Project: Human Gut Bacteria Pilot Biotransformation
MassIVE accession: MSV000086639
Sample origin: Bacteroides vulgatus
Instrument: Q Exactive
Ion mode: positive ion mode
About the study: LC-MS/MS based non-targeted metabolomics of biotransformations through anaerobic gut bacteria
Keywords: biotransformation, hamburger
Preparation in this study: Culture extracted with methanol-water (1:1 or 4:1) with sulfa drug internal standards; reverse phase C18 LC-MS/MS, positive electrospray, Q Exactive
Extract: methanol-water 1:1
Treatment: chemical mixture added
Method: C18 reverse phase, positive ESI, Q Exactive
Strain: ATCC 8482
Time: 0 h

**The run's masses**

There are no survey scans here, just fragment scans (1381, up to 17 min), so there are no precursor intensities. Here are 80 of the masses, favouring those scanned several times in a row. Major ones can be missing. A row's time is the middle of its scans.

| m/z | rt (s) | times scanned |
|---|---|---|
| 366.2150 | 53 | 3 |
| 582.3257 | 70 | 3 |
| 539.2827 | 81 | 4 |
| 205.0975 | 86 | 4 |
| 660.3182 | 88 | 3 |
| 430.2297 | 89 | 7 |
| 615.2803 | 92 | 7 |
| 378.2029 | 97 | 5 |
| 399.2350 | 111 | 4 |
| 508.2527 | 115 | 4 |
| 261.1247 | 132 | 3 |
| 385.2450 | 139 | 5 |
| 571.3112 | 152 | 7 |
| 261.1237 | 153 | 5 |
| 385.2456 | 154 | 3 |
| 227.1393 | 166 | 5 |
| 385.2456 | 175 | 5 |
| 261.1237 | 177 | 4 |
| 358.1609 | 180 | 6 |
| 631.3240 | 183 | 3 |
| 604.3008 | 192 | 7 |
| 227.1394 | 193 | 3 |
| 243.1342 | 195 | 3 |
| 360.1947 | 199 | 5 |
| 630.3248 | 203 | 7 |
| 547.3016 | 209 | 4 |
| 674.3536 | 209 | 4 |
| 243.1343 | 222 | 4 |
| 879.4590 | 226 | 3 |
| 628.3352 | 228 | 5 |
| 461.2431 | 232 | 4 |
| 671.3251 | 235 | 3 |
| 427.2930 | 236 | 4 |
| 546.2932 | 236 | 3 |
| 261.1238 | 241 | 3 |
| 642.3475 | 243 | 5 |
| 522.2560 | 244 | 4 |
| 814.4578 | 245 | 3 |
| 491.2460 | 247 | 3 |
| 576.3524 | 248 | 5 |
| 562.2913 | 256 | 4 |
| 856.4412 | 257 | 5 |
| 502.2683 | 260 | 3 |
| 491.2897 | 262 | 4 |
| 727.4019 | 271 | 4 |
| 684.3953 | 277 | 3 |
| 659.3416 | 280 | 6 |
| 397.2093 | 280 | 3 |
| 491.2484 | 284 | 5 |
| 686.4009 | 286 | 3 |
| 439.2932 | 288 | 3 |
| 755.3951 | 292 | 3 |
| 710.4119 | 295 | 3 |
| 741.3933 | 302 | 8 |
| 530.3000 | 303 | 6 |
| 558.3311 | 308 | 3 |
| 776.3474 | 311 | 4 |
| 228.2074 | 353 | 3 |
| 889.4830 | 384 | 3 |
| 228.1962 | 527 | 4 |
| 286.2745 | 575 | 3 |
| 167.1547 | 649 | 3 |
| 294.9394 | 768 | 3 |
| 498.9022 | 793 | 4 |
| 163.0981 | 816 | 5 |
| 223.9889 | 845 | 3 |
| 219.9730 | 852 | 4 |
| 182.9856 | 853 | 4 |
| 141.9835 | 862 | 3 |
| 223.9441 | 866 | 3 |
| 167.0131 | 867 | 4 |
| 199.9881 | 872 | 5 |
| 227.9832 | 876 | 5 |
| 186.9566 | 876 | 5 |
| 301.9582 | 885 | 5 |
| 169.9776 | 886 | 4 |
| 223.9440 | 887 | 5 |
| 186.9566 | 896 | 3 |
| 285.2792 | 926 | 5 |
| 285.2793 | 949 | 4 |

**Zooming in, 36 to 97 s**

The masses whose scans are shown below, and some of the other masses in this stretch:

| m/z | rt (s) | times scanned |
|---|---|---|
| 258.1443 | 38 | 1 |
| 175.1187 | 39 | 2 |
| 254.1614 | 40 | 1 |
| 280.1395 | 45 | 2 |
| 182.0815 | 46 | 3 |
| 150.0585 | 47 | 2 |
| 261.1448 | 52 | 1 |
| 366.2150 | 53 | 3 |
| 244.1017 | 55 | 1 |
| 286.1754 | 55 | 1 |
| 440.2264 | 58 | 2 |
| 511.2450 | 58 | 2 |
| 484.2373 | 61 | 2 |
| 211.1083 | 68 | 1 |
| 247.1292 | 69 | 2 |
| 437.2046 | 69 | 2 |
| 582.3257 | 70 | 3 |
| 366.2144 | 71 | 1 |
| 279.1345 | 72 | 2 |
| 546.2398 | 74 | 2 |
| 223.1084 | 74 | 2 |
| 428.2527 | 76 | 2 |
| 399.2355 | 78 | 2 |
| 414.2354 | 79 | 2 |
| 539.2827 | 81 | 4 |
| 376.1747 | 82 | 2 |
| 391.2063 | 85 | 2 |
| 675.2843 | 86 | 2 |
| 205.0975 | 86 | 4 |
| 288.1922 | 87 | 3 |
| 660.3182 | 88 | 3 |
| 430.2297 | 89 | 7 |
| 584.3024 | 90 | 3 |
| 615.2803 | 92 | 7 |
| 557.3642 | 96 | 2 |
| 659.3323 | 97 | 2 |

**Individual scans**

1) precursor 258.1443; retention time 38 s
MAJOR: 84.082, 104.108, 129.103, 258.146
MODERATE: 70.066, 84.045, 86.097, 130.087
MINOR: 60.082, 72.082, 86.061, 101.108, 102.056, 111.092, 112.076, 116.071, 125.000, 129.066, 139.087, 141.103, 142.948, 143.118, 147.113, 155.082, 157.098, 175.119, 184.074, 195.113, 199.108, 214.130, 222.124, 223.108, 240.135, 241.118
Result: Composition C11H20N3O4+; not identified further. Likely class: Carboxylic acids and derivatives.
Peaks: 258.146 C11H20N3O4+ (precursor); 240.135 C11H18N3O3+ (loss of H2O); 223.108 C11H15N2O3+ (loss of H2O + NH3); 222.124 C11H16N3O2+ (loss of 2 H2O); 199.108 C9H15N2O3+ (loss of C2H5NO); 195.113 C10H15N2O2+ (loss of CH5NO2); 157.098 C7H13N2O2+; 155.082 C7H11N2O2+; 147.113 C6H15N2O2+; 130.087 C6H12NO2+; 129.103 C6H13N2O+; 104.108 C5H14NO+; 102.056 C4H8NO2+; 86.097 C5H12N+; 84.082 C5H10N+; 84.045 C4H6NO+; 72.082 C4H10N+; 70.066 C4H8N+

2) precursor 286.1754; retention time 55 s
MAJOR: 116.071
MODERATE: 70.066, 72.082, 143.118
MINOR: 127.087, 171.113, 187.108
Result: Tentatively Ala-Val-Pro, CC(N)C(=O)NC(C(=O)N1CCCC1C(=O)O)C(C)C or a related isomer (C13H23N3O4, [M+H]+). Likely class: Carboxylic acids and derivatives.
Peaks: 187.108 C8H15N2O3+ (loss of C5H9NO); 171.113 C8H15N2O2+; 143.118 C7H15N2O+; 116.071 C5H10NO2+; 72.082 C4H10N+; 70.066 C4H8N+

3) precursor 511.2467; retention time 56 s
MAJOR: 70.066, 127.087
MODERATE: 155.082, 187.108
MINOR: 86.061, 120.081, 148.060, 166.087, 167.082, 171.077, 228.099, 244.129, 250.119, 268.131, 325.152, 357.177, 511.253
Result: Low-mass fragments fit 171.077 C7H11N2O3+, 155.082 C7H11N2O2+, 127.087 C6H11N2O+, 120.081 C8H10N+, 86.061 C4H8NO+, 70.066 C4H8N+. Formula: undetermined. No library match.

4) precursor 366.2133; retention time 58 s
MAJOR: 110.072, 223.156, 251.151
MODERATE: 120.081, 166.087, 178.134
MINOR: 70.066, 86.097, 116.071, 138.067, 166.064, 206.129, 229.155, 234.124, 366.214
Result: C17H28N5O4+; most likely C17H27N5O4 as [M+H]+. No structure assigned.
Candidates for C17H27N5O4 [M+H]+, with the chance of each: CCC(C)C(NC(=O)C(N)Cc1cnc[nH]1)C(=O)N1CCCC1C(=O)O, p=0.17; CC(C)CC(NC(=O)C(N)Cc1cnc[nH]1)C(=O)N1CCCC1C(=O)O, p=0.16; something else, p=0.67
Peaks: 366.214 C17H28N5O4+ (precursor); 251.151 C12H19N4O2+; 234.124 C12H16N3O2+; 229.155 C11H21N2O3+; 223.156 C11H19N4O+; 206.129 C11H16N3O+; 178.134 C10H16N3+; 166.087 C9H12NO2+; 138.067 C6H8N3O+; 120.081 C8H10N+; 116.071 C5H10NO2+; 110.072 C5H8N3+; 86.097 C5H12N+

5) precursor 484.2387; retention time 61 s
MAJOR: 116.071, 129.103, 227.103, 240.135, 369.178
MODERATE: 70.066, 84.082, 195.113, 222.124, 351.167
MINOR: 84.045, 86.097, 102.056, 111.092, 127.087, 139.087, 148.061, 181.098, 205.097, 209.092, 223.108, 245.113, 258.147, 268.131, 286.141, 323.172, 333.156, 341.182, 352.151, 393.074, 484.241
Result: C21H34N5O8+; most likely C21H33N5O8 as [M+H]+. No structure assigned. A better scan would help confirm this.
Peaks: 484.241 C21H34N5O8+ (precursor); 369.178 C16H25N4O6+; 351.167 C16H23N4O5+; 286.141 C12H20N3O5+; 240.135 C11H18N3O3+; 227.103 C10H15N2O4+; 223.108 C11H15N2O3+; 222.124 C11H16N3O2+; 209.092 C10H13N2O3+; 205.097 C11H13N2O2+; 195.113 C10H15N2O2+; 181.098 C9H13N2O2+; 139.087 C7H11N2O+; 129.103 C6H13N2O+; 116.071 C5H10NO2+; 102.056 C4H8NO2+; 84.082 C5H10N+; 84.045 C4H6NO+; 70.066 C4H8N+

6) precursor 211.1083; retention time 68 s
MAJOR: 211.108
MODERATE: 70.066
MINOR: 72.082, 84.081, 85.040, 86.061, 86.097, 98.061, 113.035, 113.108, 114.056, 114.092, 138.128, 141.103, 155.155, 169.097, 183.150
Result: C10H15N2O3+; most likely C10H14N2O3 as [M+H]+. No structure assigned.
Candidates for C10H14N2O3 [M+H]+, with the chance of each: Cyclic-Pro-hyp, O=C1C2CC(O)CN2C(=O)C2CCCN12, p=0.35; something else, p=0.65
Peaks: 211.108 C10H15N2O3+ (precursor); 141.103 C7H13N2O+ (loss of C3H2O2); 114.092 C6H12NO+ (loss of C4H3NO2); 114.056 C5H8NO2+ (loss of C5H7NO); 98.061 C5H8NO+; 86.097 C5H12N+; 86.061 C4H8NO+; 70.066 C4H8N+

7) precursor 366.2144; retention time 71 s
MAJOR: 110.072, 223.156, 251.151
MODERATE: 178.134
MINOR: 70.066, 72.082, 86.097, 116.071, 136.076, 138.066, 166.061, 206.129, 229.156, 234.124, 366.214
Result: C17H28N5O4+; most likely C17H27N5O4 as [M+H]+. No structure assigned. Likely class: Carboxylic acids and derivatives.
Candidates for C17H27N5O4 [M+H]+, with the chance of each: CCC(C)C(NC(=O)C(N)Cc1cnc[nH]1)C(=O)N1CCCC1C(=O)O, p=0.17; CC(C)CC(NC(=O)C(N)Cc1cnc[nH]1)C(=O)N1CCCC1C(=O)O, p=0.16; something else, p=0.67
Peaks: 366.214 C17H28N5O4+ (precursor); 251.151 C12H19N4O2+; 229.156 C11H21N2O3+; 223.156 C11H19N4O+; 206.129 C11H16N3O+; 178.134 C10H16N3+; 138.066 C6H8N3O+; 116.071 C5H10NO2+; 110.072 C5H8N3+; 86.097 C5H12N+; 70.066 C4H8N+

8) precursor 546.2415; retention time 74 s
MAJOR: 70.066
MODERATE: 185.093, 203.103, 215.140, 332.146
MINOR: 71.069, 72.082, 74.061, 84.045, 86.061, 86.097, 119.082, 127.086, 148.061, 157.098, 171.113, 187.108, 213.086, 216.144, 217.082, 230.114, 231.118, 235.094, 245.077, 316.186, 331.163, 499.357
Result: Low-mass fragments fit 157.098 C7H13N2O2+, 119.082 C4H11N2O2+, 86.097 C5H12N+, 74.061 C3H8NO+, 70.066 C4H8N+. Tentative formulas, best first: C22H36N5O11+ 0.11. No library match.

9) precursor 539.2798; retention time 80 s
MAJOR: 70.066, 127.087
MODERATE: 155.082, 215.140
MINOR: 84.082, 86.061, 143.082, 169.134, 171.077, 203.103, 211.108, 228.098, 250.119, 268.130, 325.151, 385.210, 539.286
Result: Low-mass fragments fit 171.077 C7H11N2O3+, 155.082 C7H11N2O2+, 127.087 C6H11N2O+, 86.061 C4H8NO+, 70.066 C4H8N+. Formula: undetermined. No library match.

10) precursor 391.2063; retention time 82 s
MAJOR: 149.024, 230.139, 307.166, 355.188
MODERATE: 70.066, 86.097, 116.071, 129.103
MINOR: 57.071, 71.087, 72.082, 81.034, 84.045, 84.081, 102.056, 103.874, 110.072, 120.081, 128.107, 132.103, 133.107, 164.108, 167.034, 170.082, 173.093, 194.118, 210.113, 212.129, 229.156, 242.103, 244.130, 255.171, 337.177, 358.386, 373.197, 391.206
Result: C17H31N2O8+; most likely C17H30N2O8 as [M+H]+. No structure assigned. A better scan would help confirm this.
Candidates for C17H30N2O8 [M+H]+, with the chance of each: CC(C)CC(NCC(=O)C(O)C(O)C(O)CO)C(=O)N1CCCC1C(=O)O (in silico), p=0.12; something else, p=0.88
Peaks: 391.206 C17H31N2O8+ (precursor); 373.197 C17H29N2O7+ (loss of H2O); 355.188 C17H27N2O6+ (loss of 2 H2O); 337.177 C17H25N2O5+ (loss of 3 H2O); 307.166 C16H23N2O4+; 255.171 C13H23N2O3+; 242.103 C11H16NO5+; 230.139 C11H20NO4+; 229.156 C11H21N2O3+; 212.129 C11H18NO3+; 210.113 C11H16NO3+; 194.118 C11H16NO2+; 167.034 C8H7O4+; 164.108 C10H14NO+; 149.024 C8H5O3+; 132.103 C6H14NO2+; 129.103 C6H13N2O+; 120.081 C8H10N+; 116.071 C5H10NO2+; 86.097 C5H12N+; 84.081 C5H10N+; 84.045 C4H6NO+; 71.087 C5H11+; 70.066 C4H8N+; 57.071 C4H9+

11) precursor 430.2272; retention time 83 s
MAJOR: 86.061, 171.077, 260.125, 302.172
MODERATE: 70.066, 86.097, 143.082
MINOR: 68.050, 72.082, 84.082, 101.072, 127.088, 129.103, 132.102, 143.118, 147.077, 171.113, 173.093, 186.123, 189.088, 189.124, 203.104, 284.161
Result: Low-mass fragments fit 171.077 C7H11N2O3+, 147.077 C5H11N2O3+, 143.118 C7H15N2O+, 143.082 C6H11N2O2+, 129.103 C6H13N2O+, 86.097 C5H12N+, 86.061 C4H8NO+, 70.066 C4H8N+. Formula: undetermined. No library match.

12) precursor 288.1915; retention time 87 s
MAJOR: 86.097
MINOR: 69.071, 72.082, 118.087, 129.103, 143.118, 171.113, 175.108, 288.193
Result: Tentatively Ile-Gly-Val, CCC(C)C(N)C(=O)NCC(=O)NC(C(=O)O)C(C)C or a related isomer (C13H25N3O4, [M+H]+).
Peaks: 288.193 C13H26N3O4+ (precursor); 175.108 C7H15N2O3+; 171.113 C8H15N2O2+; 143.118 C7H15N2O+; 129.103 C6H13N2O+; 118.087 C5H12NO2+; 86.097 C5H12N+; 72.082 C4H10N+; 69.071 C5H9+

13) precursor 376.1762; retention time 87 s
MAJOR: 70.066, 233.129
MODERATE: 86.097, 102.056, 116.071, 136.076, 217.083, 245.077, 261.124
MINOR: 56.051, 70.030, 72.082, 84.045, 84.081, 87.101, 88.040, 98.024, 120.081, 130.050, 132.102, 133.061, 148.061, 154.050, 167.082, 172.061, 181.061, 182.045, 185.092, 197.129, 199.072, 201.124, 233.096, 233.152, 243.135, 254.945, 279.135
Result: Low-mass fragments fit 136.076 C8H10NO+, 132.102 C6H14NO2+, 130.050 C5H8NO3+, 116.071 C5H10NO2+, 102.056 C4H8NO2+, 88.040 C3H6NO2+, 86.097 C5H12N+, 84.045 C4H6NO+, 72.082 C4H10N+, 70.066 C4H8N+. Formula: undetermined. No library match.

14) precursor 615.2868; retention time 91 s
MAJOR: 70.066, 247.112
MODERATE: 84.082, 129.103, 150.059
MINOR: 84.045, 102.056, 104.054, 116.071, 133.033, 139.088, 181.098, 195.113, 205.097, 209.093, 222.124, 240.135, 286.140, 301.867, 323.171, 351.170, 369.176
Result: Low-mass fragments fit 129.103 C6H13N2O+, 84.082 C5H10N+, 70.066 C4H8N+. Formula: undetermined. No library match.

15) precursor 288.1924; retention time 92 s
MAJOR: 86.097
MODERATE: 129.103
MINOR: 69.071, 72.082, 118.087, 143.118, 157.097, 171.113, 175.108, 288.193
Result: Tentatively Ile-Gly-Val, CCC(C)C(N)C(=O)NCC(=O)NC(C(=O)O)C(C)C or a related isomer (C13H25N3O4, [M+H]+).
Peaks: 288.193 C13H26N3O4+ (precursor); 175.108 C7H15N2O3+; 171.113 C8H15N2O2+; 143.118 C7H15N2O+; 129.103 C6H13N2O+; 118.087 C5H12NO2+; 86.097 C5H12N+; 72.082 C4H10N+; 69.071 C5H9+

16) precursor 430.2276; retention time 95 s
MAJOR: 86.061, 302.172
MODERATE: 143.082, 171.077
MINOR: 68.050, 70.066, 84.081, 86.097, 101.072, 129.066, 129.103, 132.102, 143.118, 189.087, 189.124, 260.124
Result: Low-mass fragments fit 171.077 C7H11N2O3+, 143.082 C6H11N2O2+, 101.072 C4H9N2O+, 86.097 C5H12N+, 86.061 C4H8NO+, 70.066 C4H8N+. Formula: undetermined. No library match.

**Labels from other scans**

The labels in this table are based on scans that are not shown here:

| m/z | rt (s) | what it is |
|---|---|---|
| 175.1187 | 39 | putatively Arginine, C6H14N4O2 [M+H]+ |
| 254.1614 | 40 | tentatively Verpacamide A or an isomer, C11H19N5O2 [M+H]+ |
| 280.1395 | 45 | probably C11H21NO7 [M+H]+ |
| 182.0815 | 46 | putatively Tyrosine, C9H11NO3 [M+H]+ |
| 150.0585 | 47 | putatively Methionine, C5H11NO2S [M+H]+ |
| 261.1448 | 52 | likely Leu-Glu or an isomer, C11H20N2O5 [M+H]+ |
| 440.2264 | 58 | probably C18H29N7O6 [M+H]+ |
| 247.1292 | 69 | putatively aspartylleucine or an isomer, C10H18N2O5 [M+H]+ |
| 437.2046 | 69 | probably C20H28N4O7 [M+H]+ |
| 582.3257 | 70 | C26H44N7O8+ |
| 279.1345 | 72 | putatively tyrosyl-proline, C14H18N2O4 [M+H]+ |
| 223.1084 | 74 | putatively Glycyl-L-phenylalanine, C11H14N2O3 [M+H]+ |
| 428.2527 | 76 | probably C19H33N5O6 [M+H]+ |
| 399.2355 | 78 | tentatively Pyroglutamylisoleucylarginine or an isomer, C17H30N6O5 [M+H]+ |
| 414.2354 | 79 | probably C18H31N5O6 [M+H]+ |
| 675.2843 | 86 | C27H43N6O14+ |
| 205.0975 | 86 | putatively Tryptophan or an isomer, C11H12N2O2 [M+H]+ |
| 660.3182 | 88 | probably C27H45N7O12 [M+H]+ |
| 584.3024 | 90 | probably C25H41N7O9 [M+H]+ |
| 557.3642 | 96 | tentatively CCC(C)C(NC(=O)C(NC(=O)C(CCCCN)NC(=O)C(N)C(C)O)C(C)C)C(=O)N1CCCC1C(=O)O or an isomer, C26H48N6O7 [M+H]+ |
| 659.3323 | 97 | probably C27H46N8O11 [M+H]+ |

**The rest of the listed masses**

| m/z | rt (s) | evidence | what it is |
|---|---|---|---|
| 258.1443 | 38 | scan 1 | C11H20N3O4+ |
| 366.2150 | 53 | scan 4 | probably C17H27N5O4 [M+H]+ |
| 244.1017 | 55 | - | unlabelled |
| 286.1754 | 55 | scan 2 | tentatively Ala-Val-Pro or an isomer, C13H23N3O4 [M+H]+ |
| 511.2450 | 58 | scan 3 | unlabelled |
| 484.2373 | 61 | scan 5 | probably C21H33N5O8 [M+H]+ |
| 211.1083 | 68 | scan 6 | probably C10H14N2O3 [M+H]+ |
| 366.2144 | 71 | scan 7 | probably C17H27N5O4 [M+H]+ |
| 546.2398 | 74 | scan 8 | unlabelled |
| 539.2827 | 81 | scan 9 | unlabelled |
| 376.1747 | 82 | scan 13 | unlabelled |
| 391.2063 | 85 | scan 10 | probably C17H30N2O8 [M+H]+ |
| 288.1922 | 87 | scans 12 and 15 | tentatively Ile-Gly-Val or an isomer, C13H25N3O4 [M+H]+ |
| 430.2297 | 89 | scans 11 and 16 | unlabelled |
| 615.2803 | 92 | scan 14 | unlabelled |